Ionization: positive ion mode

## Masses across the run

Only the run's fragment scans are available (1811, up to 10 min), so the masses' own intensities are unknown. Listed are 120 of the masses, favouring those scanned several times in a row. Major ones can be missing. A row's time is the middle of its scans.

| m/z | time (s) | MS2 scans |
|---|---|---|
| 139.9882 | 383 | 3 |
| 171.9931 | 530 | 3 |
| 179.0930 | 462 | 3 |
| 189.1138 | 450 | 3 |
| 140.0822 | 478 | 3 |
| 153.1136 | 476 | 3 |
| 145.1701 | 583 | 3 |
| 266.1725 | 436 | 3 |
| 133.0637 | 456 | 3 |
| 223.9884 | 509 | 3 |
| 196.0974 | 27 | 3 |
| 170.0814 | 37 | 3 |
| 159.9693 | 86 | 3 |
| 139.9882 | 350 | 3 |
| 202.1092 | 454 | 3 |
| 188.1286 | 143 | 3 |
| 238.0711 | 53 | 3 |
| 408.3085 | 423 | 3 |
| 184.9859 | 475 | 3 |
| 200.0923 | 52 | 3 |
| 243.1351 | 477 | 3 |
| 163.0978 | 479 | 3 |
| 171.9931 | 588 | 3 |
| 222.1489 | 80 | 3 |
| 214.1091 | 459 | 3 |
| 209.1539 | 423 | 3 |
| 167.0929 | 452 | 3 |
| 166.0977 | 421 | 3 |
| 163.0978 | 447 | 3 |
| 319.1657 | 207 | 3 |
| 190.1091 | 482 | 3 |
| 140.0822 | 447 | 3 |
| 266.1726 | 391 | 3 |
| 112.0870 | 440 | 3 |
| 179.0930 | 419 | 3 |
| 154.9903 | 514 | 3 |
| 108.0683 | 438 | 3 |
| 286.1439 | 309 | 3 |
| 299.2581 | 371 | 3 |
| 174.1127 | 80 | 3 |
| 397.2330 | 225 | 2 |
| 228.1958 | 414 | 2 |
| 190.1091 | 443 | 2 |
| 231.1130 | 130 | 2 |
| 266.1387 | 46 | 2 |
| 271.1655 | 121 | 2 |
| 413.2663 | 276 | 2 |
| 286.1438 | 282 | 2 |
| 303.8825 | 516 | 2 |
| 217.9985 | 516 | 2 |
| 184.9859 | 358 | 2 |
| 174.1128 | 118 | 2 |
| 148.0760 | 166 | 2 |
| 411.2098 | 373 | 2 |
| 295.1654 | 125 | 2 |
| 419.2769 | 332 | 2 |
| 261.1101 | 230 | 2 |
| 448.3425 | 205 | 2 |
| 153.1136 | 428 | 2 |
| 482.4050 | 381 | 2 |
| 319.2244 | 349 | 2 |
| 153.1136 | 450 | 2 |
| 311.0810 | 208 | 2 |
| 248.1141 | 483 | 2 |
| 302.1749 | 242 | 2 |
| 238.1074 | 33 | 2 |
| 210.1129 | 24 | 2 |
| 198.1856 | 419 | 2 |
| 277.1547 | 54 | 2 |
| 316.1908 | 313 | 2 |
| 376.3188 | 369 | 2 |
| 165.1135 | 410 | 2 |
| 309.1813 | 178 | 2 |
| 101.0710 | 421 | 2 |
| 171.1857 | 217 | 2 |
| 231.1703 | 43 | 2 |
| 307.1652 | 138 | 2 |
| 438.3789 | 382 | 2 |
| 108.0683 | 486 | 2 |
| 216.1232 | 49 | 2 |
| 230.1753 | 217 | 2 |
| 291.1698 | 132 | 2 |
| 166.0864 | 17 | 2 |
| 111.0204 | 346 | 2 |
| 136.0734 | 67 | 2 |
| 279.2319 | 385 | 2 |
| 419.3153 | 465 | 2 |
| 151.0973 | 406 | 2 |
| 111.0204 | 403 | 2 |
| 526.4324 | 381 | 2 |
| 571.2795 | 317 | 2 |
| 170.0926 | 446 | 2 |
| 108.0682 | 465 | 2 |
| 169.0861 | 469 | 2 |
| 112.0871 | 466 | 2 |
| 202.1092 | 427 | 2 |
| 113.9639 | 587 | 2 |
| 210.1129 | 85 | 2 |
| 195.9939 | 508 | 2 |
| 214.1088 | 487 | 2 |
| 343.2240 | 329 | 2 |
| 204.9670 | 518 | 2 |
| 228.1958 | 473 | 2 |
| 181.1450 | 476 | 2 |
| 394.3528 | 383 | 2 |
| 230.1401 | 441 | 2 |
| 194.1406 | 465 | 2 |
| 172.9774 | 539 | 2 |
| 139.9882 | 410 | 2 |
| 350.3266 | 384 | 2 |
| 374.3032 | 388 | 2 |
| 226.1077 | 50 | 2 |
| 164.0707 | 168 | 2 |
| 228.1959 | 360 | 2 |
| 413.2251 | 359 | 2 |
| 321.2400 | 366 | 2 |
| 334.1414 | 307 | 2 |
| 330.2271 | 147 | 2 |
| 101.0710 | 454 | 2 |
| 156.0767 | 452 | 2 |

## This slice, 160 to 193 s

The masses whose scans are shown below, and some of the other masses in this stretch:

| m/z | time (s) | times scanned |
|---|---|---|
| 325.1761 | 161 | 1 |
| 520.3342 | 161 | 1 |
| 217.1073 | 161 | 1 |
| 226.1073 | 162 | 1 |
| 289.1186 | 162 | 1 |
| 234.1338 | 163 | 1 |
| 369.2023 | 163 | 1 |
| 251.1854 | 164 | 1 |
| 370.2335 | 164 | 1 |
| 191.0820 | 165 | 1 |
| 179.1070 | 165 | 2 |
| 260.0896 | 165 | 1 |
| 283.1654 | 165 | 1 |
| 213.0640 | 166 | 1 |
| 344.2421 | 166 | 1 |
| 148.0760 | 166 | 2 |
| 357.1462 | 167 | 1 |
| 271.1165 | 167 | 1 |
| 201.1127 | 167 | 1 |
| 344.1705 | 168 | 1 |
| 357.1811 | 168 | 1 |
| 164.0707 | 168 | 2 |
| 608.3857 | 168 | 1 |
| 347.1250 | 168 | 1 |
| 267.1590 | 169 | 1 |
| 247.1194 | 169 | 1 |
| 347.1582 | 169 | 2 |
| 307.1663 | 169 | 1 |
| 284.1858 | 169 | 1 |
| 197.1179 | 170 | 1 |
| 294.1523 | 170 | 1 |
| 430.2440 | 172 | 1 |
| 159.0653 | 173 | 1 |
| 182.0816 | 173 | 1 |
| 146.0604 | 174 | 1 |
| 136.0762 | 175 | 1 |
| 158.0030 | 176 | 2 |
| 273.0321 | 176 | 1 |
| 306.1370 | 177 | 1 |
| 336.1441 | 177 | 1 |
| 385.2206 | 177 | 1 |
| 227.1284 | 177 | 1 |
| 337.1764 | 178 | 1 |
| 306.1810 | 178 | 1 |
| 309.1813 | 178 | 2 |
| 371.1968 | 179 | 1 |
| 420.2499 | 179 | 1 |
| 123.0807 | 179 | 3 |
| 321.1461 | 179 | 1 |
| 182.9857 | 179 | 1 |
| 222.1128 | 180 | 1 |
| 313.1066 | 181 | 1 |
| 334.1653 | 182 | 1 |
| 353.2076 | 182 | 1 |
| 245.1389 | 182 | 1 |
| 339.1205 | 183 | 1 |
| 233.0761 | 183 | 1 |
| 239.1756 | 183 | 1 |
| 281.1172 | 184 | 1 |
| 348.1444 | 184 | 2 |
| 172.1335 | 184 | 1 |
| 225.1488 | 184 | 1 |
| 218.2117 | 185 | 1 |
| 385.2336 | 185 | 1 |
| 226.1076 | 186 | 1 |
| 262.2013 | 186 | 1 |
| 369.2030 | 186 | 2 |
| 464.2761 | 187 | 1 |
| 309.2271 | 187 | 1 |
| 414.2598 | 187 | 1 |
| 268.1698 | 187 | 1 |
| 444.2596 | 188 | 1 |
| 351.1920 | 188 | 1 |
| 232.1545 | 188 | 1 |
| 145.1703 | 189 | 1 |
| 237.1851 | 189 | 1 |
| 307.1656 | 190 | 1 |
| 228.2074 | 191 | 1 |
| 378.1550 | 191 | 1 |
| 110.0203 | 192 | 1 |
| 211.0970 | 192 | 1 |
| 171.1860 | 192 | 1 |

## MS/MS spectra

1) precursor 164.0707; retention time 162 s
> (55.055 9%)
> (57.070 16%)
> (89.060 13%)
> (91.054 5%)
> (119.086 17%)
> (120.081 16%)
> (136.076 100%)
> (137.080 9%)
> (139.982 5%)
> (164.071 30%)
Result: Fragment formulas: 136.076 C8H10NO+, 120.081 C8H10N+. Composition C9H10NO2+; not identified further. (p = 1.00).
Structure candidates for C9H11NO3 [M+H-H2O]+, most likely first:
  Tyrosine, NC(Cc1ccc(O)cc1)C(=O)O 15%
  none of these 85%

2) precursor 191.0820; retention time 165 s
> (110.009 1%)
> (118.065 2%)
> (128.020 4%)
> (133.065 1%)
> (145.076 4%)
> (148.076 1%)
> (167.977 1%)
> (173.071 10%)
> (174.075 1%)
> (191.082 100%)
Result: Composition C10H11N2O2+; not identified further. Possibly formed in the source. (p = 0.97)

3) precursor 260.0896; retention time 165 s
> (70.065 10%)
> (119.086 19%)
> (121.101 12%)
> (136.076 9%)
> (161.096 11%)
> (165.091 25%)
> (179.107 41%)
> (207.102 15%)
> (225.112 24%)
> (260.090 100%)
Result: Ion C12H15NNaO4+, likely [M+Na]+ of C12H15NO4; structure open. Another ion of the same compound would help confirm this. (p = 0.91)

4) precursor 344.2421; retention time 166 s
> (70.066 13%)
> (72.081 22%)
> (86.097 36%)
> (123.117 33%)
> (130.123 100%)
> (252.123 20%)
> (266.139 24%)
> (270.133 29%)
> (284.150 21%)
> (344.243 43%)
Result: Ion C18H34NO5+, likely [M+H]+ of C18H33NO5; structure open. This scan alone may not settle the call. (p = 0.79)

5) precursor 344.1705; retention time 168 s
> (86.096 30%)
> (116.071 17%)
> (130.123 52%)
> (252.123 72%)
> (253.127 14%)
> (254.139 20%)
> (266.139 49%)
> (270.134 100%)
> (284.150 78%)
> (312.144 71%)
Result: Assigned product ions: 284.150 C14H22NO5+, 270.134 C13H20NO5+, 252.123 C13H18NO4+. Composition C16H26NO7+; not identified further. (p = 1.00)

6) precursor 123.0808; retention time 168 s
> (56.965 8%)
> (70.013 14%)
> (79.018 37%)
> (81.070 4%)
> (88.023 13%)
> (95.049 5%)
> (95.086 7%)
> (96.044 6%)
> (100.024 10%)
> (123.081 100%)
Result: Assigned product ions: 95.086 C7H11+, 95.049 C6H7O+, 79.018 C5H3O+. Ion C8H11O+, likely [M+H]+ of C8H10O; structure open. (p = 0.97)

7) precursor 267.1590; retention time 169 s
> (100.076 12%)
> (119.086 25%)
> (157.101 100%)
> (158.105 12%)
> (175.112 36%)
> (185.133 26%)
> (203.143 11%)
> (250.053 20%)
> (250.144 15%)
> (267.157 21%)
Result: Fragment formulas: 185.133 C14H17+, 175.112 C12H15O+, 157.101 C12H13+, 119.086 C9H11+. Ion C15H23O4+, likely [M+H]+ of C15H22O4; structure open. (p = 0.91) Class: Prenol lipids.

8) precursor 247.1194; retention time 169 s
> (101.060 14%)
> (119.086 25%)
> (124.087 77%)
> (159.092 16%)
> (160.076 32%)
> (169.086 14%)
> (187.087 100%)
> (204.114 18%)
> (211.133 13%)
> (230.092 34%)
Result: Ion C12H15N4O2+, likely [M+H]+ of C12H14N4O2; structure open. This scan alone may not settle the call. (p = 0.78).
Structure candidates, most likely first:
  2-amino-N-carbamoyl-3-(1H-indol-3-yl)propanamide, NC(=O)NC(=O)C(N)Cc1c[nH]c2ccccc12 as [M+H]+ 12%
  2-imino-5-(1H-indol-3-ylmethyl)-5H-1,3-oxazol-4-ol, N=C1N=C(O)C(Cc2c[nH]c3ccccc23)O1 as [M+NH4]+ 7%
  none of these 81%

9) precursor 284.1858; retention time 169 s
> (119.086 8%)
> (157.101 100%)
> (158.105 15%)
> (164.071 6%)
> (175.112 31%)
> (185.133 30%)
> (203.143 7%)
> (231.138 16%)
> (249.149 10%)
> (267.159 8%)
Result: Comes out with scan 7, and together they fit one molecule, C15H22O4, as [M+H]+ there and [M+NH4]+ here. So this ion is probably C15H26NO4+.

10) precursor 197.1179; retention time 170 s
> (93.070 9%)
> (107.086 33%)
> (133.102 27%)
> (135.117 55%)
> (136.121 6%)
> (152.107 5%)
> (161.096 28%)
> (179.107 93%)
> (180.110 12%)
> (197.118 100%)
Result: Peaks explained: 179.107 C11H15O2+, 135.117 C10H15+. Level 2: Loliolide | C11H16O3 | [M+H]+ | CC12CC(O)CC(C)(C)C1=CC(=O)O2. (Organoheterocyclic compounds > Benzofurans)

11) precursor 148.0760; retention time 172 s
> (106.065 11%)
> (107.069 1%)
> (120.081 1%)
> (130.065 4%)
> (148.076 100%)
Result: Assigned ions: 130.065 C9H8N+, 106.065 C7H8N+. Ion C9H10NO+, likely [M+H]+ of C9H9NO; structure open. (p = 1.00).
Structure candidates for C9H9NO [M+H]+, most likely first:
  O=C1CCc2ccccc2N1 49%
  none of these 51%

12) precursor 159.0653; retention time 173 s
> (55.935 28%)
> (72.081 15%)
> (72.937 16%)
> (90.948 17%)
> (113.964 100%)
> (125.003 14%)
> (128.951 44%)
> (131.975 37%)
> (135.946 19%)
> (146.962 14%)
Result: Ion formula probably C7H11O4+. Possibly formed in the source. Some main peaks are unassigned, so the spectrum may be mixed.

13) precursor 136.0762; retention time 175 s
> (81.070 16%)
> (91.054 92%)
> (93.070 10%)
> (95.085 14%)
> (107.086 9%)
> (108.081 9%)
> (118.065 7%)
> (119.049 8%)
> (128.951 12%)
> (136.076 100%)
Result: Assigned ions: 91.054 C7H7+, 81.070 C6H9+. Composition C8H10NO+; not identified further. (p = 1.00)

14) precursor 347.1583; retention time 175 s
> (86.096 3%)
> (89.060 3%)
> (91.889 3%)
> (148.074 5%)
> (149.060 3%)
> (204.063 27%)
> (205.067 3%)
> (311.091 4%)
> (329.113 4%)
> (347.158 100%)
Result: Ion formula probably C16H24N2NaO5+. Another ion of the same compound would help confirm this. (p = 0.73)

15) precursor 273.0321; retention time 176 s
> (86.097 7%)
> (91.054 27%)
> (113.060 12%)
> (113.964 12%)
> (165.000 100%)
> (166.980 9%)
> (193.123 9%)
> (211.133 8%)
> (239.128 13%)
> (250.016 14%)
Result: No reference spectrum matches. No formula scored well. Low-mass fragments fit 91.054 C7H7+.

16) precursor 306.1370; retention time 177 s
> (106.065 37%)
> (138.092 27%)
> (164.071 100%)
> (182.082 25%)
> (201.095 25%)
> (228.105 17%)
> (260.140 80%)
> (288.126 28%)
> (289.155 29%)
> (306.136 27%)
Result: Ion C13H24NO5S+, likely [M+H]+ of C13H23NO5S; structure open. This scan alone may not settle the call. (p = 0.87)

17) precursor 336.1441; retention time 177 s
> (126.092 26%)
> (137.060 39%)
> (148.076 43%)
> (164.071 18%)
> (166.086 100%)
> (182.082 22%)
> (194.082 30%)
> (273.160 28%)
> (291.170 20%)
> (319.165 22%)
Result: Peaks explained: 166.086 C9H12NO2+, 148.076 C9H10NO+. Ion C17H22NO6+, likely [M+H]+ of C17H21NO6; structure open. (p = 0.75)

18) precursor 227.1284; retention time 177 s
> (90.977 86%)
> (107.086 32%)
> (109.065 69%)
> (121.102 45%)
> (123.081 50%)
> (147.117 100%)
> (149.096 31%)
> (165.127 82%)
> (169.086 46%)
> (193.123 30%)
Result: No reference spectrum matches. No formula scored well. Low-mass fragments fit 169.086 C9H13O3+, 165.127 C11H17O+, 147.117 C11H15+, 123.081 C8H11O+, 109.065 C7H9O+.

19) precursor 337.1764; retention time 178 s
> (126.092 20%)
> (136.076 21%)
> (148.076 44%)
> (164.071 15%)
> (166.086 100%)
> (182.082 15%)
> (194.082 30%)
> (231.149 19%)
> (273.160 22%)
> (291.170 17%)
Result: Fragment formulas: 194.082 C10H12NO3+, 166.086 C9H12NO2+, 148.076 C9H10NO+. Ion C17H25N2O5+, likely [M+H]+ of C17H24N2O5; structure open. (p = 0.84)

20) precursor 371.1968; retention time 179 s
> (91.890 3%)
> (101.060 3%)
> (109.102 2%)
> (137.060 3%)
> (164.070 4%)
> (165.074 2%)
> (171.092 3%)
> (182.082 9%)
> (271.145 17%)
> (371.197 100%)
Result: Assigned product ions: 271.145 C16H19N2O2+, 182.082 C9H12NO3+. Ion formula probably C21H27N2O4+. (p = 0.60)

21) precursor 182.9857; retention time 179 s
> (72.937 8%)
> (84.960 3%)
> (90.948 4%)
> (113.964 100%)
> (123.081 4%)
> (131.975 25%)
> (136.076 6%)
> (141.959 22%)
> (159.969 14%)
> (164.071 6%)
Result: Reads as inorganic or metal-containing ion. (p = 0.80)

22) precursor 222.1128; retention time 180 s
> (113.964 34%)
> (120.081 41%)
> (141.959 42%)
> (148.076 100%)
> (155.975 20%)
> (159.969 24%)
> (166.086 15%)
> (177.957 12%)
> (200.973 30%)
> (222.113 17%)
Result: Assigned ions: 166.086 C9H12NO2+, 148.076 C9H10NO+, 120.081 C8H10N+. Ion C12H16NO3+, likely [M+H]+ of C12H15NO3; structure open.

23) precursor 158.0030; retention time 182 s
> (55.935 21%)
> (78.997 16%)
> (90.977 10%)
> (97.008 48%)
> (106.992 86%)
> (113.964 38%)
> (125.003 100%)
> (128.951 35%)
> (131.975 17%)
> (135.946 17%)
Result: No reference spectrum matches. No formula scored well.

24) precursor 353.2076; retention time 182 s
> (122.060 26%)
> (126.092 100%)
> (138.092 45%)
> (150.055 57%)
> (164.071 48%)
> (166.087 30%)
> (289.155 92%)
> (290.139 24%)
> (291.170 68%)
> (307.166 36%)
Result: Ion formula probably C18H29N2O5+. Another ion of the same compound would help confirm this. (p = 0.80)

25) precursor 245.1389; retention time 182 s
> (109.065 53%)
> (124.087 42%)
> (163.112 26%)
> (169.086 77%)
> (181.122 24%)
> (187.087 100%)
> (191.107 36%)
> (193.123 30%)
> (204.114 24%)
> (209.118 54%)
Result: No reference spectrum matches. No formula scored well. Precursor loses 2 H2O to 209.118, 3 H2O to 191.107, CH2O2 + H2O to 181.122. Low-mass fragments fit 169.086 C9H13O3+, 124.087 C6H10N3+, 109.065 C7H9O+.

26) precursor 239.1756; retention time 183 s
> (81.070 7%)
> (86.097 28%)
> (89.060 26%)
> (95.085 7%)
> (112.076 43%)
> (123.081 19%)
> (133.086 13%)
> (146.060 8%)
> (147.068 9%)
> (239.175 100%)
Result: Ion formula probably C13H23N2O2+. Another ion of the same compound would help confirm this. (p = 0.51)

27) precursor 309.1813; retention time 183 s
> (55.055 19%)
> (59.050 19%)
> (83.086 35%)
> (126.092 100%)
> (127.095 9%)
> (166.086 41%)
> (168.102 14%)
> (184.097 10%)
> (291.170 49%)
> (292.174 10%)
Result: Ion formula probably C16H25N2O4+. This scan alone may not settle the call. (p = 0.88)

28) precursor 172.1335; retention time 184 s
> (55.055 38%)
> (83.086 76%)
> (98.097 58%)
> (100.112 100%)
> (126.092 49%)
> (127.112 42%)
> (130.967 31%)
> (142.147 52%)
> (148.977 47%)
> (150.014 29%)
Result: Peaks explained: 126.092 C7H12NO+, 100.112 C6H14N+, 98.097 C6H12N+, 83.086 C6H11+. Ion C9H18NO2+, likely [M+H]+ of C9H17NO2; structure open. (p = 0.80)

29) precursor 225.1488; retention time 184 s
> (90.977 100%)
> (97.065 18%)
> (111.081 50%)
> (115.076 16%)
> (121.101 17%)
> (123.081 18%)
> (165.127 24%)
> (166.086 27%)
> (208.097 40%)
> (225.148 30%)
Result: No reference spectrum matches. No formula scored well. Precursor loses C2H4O2 to 165.127. Low-mass fragments fit 165.127 C11H17O+, 123.081 C8H11O+, 121.101 C9H13+, 111.081 C7H11O+, 97.065 C6H9O+.

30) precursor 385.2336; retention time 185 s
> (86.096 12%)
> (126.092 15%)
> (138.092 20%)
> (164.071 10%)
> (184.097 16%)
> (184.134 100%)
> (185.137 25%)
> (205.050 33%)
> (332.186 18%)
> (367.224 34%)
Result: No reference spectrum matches. No formula scored well. Precursor loses H2O to 367.224. Low-mass fragments fit 138.092 C8H12NO+, 126.092 C7H12NO+, 86.096 C5H12N+.

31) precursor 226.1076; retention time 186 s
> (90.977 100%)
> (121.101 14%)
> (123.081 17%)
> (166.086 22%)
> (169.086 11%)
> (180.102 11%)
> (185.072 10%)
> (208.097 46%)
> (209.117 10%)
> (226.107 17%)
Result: Assigned ions: 208.097 C11H14NO3+, 166.086 C9H12NO2+. Ion C11H16NO4+, likely [M+H]+ of C11H15NO4; structure open. (p = 0.96)

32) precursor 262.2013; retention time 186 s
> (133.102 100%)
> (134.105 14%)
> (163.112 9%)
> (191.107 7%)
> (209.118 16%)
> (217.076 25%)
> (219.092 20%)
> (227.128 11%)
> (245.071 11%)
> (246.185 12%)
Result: Fragments: 163.112 C11H15O+, 133.102 C10H13+. Ion formula probably C13H28NO4+.

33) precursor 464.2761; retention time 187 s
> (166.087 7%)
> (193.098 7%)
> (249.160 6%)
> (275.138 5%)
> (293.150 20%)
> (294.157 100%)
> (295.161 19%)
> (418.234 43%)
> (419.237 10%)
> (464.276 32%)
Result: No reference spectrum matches. No formula scored well. Precursor loses C2H6O to 418.234. Low-mass fragments fit 166.087 C9H12NO2+.

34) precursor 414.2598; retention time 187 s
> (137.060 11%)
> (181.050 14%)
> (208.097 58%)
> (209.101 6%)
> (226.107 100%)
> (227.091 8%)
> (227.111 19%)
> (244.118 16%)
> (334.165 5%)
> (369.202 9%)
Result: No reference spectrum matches. Tentative formulas, best first: C20H36N3O6+, score 0.67. Top candidate: [M+H]+ of C20H35N3O6. If C20H36N3O6+: fragments: 244.118 C11H18NO5+, 226.107 C11H16NO4+, 208.097 C11H14NO3+.

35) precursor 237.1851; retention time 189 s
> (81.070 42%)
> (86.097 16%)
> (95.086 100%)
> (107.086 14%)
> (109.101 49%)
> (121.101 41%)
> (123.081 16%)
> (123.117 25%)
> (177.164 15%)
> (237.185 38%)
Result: Assigned ions: 121.101 C9H13+, 109.101 C8H13+, 95.086 C7H11+, 81.070 C6H9+. The ion is best explained as C15H25O2+.

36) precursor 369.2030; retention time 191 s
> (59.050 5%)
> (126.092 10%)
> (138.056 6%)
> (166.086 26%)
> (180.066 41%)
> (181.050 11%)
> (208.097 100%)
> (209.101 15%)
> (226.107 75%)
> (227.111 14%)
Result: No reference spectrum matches. No formula scored well. Low-mass fragments fit 138.056 C7H8NO2+, 126.092 C7H12NO+, 59.050 C3H7O+.

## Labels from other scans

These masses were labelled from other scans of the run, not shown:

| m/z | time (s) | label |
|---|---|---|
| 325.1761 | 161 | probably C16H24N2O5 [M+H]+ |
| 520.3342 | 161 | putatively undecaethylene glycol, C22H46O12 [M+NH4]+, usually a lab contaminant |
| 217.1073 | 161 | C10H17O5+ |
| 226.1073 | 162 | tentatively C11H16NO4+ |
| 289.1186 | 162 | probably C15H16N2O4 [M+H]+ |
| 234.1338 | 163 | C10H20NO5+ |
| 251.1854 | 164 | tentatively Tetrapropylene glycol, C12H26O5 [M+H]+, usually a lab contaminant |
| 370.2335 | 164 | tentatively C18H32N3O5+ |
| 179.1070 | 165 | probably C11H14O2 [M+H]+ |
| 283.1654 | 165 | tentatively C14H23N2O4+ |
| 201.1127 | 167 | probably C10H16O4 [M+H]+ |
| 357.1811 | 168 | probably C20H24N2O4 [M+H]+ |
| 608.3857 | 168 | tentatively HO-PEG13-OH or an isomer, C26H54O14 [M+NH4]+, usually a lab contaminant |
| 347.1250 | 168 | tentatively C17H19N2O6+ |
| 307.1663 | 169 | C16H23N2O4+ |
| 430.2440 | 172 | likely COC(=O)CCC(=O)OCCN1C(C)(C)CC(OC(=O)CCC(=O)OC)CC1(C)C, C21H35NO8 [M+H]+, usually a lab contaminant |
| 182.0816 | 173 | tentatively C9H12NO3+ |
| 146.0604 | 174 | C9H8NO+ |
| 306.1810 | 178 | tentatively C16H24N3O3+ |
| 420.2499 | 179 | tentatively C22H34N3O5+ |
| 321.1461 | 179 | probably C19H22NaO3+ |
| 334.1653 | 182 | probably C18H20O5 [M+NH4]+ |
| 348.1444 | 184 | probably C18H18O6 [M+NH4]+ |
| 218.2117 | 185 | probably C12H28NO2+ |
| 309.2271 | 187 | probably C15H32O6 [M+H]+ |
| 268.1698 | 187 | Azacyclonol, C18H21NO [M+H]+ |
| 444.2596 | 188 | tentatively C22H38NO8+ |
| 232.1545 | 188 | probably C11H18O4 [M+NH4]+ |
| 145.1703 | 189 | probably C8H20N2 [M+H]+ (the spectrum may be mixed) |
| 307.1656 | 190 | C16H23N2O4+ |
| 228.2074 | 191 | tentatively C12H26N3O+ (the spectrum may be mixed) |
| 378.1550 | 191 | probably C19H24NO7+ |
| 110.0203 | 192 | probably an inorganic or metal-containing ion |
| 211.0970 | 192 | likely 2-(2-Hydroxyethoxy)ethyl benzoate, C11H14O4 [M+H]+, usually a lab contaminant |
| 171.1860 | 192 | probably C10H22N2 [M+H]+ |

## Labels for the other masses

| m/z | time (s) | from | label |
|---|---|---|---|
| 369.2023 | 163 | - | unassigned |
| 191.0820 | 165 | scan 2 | probably C10H11N2O2+ |
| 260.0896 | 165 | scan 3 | probably C12H15NO4 [M+Na]+ |
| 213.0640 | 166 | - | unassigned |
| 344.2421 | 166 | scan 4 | probably C18H33NO5 [M+H]+ |
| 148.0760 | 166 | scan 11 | probably C9H9NO [M+H]+ |
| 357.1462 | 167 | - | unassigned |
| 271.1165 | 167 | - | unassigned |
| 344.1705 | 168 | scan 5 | C16H26NO7+ |
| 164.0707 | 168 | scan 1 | C9H10NO2+ |
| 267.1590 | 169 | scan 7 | probably C15H22O4 [M+H]+ |
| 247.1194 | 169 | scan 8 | probably C12H14N4O2 [M+H]+ |
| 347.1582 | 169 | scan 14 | tentatively C16H24N2NaO5+ |
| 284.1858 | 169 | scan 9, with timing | probably [M+NH4]+ of the molecule that gives 267.1590 (C15H22O4) |
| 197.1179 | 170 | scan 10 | putatively Loliolide, C11H16O3 [M+H]+ |
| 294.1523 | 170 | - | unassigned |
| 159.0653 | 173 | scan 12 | tentatively C7H11O4+ (the spectrum may be mixed) |
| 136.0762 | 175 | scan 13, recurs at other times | C8H10NO+ (perhaps background, or a peak's tail) |
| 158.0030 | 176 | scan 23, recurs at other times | unassigned (perhaps background, or a peak's tail) |
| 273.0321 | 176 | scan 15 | unassigned |
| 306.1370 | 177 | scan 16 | probably C13H23NO5S [M+H]+ |
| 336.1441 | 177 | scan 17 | probably C17H21NO6 [M+H]+ |
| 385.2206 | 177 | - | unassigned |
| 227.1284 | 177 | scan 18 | unassigned |
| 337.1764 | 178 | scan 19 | probably C17H24N2O5 [M+H]+ |
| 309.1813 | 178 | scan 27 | tentatively C16H25N2O4+ |
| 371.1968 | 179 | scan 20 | tentatively C21H27N2O4+ |
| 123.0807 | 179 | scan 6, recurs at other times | probably C8H10O [M+H]+ (perhaps background, or a peak's tail) |
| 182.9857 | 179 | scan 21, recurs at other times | probably an inorganic or metal-containing ion (perhaps background, or a peak's tail) |
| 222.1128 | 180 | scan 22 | probably C12H15NO3 [M+H]+ |
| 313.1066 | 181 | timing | probably [M+H-H2O]+ of the molecule that gives 348.1444 (C18H18O6) |
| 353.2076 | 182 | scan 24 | tentatively C18H29N2O5+ |
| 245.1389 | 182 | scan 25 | unassigned |
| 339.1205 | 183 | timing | probably [M+Na]+ of the molecule that gives 334.1653 (C18H20O5) |
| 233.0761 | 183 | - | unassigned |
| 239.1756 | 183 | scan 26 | tentatively C13H23N2O2+ |
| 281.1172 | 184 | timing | probably [M+H-2H2O]+ of the molecule that gives 334.1653 (C18H20O5) |
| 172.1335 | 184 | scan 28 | probably C9H17NO2 [M+H]+ |
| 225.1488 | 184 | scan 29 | unassigned |
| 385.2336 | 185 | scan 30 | unassigned |
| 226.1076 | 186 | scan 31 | probably C11H15NO4 [M+H]+ |
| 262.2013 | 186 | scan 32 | tentatively C13H28NO4+ |
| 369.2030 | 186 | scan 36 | unassigned |
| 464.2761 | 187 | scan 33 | unassigned |
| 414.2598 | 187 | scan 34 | unassigned |
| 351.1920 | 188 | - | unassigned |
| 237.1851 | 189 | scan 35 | C15H25O2+ |

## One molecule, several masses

- At 169 s, 2 masses probably come from one molecule, C15H22O4: 267.1590 [M+H]+ and 284.1858 [M+NH4]+.
- At 182 s, 3 masses probably come from one molecule, C18H20O5: 334.1653 [M+NH4]+, 339.1205 [M+Na]+ and 281.1172 [M+H-2H2O]+.
- At 184 s, 2 masses probably come from one molecule, C18H18O6: 348.1444 [M+NH4]+ and 313.1066 [M+H-H2O]+.